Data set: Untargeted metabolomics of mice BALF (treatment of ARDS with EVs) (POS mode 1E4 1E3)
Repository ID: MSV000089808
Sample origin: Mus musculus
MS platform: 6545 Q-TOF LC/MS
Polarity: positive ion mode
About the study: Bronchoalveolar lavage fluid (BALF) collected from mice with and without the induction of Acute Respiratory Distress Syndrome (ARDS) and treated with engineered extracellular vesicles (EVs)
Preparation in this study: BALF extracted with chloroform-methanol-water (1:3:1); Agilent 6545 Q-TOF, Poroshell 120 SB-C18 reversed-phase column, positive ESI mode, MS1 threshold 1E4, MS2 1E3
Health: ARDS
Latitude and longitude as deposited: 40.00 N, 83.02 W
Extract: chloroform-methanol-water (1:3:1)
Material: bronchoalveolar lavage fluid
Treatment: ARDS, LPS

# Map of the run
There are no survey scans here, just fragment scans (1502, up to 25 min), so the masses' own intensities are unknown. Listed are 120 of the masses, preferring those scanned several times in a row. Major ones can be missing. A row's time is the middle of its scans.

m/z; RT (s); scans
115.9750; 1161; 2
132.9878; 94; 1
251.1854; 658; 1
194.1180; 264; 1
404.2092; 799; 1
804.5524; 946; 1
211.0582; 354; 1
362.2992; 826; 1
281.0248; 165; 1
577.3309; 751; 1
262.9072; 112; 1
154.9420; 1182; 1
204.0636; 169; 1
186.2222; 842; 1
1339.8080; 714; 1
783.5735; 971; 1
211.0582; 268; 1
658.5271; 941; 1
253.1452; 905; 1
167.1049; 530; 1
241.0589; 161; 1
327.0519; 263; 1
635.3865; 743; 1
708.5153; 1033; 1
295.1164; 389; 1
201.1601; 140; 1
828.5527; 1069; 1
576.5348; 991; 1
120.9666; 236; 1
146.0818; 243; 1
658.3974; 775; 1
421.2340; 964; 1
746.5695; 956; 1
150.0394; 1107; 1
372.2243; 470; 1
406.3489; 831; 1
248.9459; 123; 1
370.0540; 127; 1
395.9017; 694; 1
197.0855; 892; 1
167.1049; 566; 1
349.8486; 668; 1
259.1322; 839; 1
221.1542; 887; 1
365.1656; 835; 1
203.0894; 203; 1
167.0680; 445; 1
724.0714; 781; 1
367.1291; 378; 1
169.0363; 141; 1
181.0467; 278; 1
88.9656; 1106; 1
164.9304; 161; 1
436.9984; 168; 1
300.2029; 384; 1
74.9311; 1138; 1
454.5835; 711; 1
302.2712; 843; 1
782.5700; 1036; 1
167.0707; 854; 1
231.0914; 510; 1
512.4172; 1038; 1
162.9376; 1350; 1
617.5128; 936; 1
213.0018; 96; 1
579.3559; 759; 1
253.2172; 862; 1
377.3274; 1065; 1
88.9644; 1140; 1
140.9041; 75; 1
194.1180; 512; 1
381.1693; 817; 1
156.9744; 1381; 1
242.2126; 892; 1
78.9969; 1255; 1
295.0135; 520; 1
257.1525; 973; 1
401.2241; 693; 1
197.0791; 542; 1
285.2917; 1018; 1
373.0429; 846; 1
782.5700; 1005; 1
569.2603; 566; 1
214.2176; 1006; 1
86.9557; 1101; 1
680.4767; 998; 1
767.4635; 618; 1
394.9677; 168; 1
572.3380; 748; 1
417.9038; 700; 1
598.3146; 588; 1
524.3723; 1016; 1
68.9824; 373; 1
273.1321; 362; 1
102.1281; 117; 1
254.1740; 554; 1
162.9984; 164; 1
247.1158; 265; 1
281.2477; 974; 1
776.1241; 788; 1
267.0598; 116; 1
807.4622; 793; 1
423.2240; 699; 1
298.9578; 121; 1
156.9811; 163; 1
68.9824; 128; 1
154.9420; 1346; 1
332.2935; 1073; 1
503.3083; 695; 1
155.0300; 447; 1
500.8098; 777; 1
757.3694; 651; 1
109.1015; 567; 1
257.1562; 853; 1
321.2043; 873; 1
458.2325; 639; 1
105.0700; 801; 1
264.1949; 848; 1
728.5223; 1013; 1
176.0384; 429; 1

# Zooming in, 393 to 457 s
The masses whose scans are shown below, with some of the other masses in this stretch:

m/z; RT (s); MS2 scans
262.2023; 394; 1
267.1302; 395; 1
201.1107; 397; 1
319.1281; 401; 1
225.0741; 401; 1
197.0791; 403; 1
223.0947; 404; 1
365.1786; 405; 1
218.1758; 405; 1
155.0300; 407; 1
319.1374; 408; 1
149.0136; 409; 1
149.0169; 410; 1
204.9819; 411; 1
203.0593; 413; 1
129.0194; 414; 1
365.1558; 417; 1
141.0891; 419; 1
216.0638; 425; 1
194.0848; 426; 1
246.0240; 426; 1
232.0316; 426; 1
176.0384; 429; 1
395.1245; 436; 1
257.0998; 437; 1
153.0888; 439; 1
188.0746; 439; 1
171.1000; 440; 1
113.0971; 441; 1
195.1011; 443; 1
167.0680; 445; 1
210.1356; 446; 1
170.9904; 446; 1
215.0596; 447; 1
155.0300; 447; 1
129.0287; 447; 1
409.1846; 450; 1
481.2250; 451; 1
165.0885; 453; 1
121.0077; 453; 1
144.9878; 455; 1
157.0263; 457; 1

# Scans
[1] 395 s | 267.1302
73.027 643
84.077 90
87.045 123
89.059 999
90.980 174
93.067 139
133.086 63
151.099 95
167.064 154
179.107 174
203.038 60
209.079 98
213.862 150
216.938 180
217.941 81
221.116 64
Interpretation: Unknown.

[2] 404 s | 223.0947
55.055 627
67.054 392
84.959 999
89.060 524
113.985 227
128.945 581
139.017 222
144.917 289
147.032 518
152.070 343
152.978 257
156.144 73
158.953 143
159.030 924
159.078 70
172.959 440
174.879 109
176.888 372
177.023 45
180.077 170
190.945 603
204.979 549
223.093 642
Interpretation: Not annotated.

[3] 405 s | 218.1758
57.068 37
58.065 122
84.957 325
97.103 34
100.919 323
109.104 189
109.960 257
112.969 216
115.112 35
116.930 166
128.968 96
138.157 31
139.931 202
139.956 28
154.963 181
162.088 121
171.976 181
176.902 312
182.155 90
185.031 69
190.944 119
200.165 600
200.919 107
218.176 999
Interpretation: Likely formula C11H23NO3 ([M+H]+, ion C11H24NO3+). Some main peaks are unassigned, so the spectrum may be mixed.

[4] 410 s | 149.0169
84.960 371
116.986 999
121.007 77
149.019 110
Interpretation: Reads as inorganic or metal-containing ion.

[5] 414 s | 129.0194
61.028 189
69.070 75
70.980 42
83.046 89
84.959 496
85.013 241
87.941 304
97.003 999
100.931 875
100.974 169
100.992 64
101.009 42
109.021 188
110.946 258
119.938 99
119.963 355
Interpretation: No annotation.

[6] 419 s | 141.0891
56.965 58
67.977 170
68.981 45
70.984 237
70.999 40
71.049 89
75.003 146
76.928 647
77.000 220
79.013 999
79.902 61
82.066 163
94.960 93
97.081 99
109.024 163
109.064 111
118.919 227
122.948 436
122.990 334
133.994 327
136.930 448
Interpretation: Precursor loses CH4O to 109.064.

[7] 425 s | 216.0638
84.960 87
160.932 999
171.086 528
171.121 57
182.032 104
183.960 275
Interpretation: Composition C10H11NNaO3+; not identified further. Another ion of the same compound would help confirm this. Some main peaks are unassigned, so the spectrum may be mixed.

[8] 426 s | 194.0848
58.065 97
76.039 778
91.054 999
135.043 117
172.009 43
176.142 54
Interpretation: Tentative formulas, best first: C7H16NO3S+ 0.86. If right, neutral C7H15NO3S, [M+H]+. Under C7H16NO3S+: assigned ions: 91.054 C7H7+, 76.039 C2H6NO2+, 58.065 C3H8N+.

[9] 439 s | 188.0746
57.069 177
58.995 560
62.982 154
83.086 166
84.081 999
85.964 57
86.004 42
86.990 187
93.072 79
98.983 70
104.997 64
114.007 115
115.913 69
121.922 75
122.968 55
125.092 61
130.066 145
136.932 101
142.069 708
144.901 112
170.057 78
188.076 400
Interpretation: Likely formula C8H13NO2S ([M+H]+, ion C8H14NO2S+). This scan alone may not settle the call.
Peaks: 57.069 C4H9+; 58.995 C2H3S+; 83.086 C6H11+; 84.081 C5H10N+; 86.990 C3H3OS+; 142.069 C7H12NS+ (CH2O2 lost); 188.076 C8H14NO2S+ (precursor)

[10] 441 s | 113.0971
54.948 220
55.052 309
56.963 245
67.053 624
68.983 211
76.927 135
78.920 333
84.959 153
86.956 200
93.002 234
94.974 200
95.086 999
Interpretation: Best ion formula, uncertain: C7H13O+. Some main peaks are unassigned, so the spectrum may be mixed.

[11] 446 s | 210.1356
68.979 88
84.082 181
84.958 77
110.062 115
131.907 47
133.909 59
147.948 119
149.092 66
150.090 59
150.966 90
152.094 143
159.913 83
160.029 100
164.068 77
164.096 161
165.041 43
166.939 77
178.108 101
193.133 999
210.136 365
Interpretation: [M+H]+ of C9H15N5O; a weak lead is minoxidil, N=c1nc(N2CCCCC2)cc(N)n1O or something close to it. Class: Organonitrogen compounds.
Candidates for C9H15N5O [M+H]+, with the chance of each: minoxidil, N=c1nc(N2CCCCC2)cc(N)n1O (0.50); other (0.50)
Peaks: 152.094 C6H10N5+ (C3H6O lost); 178.108 C8H12N5+ (CH4O lost); 210.136 C9H16N5O+ (precursor)

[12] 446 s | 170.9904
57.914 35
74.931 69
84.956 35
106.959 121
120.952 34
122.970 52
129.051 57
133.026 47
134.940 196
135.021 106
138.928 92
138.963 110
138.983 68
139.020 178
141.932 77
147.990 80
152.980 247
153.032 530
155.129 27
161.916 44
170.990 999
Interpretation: Probably not a sample metabolite as such: calcium adduct ion, CaC4H7N2OS+.

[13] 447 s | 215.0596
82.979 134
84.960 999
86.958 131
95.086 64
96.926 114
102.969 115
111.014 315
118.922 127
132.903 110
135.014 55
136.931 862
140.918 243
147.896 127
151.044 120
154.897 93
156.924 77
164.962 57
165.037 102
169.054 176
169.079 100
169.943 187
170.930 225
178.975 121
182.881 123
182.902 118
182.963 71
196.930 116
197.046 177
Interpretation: Precursor loses CH2O2 to 169.054, CH2O2 + H2O to 151.044.

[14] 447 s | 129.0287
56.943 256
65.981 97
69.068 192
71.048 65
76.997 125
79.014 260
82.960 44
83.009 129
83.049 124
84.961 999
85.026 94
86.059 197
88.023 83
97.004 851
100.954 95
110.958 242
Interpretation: Reads as inorganic or metal-containing ion. This scan alone may not settle the call.

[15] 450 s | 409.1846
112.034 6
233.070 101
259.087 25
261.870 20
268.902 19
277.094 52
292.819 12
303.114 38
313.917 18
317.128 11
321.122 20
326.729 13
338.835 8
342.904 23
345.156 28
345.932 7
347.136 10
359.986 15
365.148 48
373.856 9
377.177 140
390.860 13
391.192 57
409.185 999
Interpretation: Composition C16H34KO9+; not identified further. Another ion of the same compound would help confirm this.

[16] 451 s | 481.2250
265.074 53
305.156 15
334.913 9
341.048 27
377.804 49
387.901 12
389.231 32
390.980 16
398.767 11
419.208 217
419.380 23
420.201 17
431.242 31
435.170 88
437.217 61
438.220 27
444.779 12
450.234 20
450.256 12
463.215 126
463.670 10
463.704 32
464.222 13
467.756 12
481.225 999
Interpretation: Precursor loses H2O to 463.215. Tentative formulas, best first: C26H30FN4O4+ 0.16.

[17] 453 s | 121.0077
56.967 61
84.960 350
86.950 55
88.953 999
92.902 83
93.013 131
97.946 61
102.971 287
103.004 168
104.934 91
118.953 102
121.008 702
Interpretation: Reads as inorganic or metal-containing ion.

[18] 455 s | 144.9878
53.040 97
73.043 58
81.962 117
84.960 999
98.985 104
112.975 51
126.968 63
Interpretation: Reads as inorganic or metal-containing ion.

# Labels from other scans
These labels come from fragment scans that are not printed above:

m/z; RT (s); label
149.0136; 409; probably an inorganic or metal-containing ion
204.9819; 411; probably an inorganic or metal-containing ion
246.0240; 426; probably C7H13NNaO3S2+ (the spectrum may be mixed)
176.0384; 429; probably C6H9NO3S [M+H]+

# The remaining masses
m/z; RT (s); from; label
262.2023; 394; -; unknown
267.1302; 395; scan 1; unknown
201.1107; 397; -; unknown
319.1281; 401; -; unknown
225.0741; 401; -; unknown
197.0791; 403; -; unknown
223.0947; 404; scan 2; unknown
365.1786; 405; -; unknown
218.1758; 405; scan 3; probably C11H23NO3 [M+H]+ (the spectrum may be mixed)
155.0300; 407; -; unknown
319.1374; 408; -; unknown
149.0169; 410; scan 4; probably an inorganic or metal-containing ion
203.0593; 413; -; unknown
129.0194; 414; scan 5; unknown
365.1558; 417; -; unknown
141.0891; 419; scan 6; unknown
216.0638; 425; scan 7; probably C10H11NNaO3+ (the spectrum may be mixed)
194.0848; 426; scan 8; unknown
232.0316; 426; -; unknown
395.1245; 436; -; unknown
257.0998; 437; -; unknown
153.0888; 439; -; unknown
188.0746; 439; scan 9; probably C8H13NO2S [M+H]+
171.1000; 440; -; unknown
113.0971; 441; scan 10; tentatively C7H13O+ (the spectrum may be mixed)
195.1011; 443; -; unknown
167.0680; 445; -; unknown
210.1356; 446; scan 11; tentatively minoxidil or an isomer, C9H15N5O [M+H]+
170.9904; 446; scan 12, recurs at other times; probably a calcium adduct ion (perhaps background, or a peak's tail)
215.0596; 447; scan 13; unknown
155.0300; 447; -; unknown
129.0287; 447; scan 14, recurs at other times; probably an inorganic or metal-containing ion (perhaps background, or a peak's tail)
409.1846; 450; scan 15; probably C16H34KO9+
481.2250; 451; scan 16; unknown
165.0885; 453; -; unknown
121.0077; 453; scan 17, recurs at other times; probably an inorganic or metal-containing ion (perhaps background, or a peak's tail)
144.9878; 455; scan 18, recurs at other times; probably an inorganic or metal-containing ion (perhaps background, or a peak's tail)
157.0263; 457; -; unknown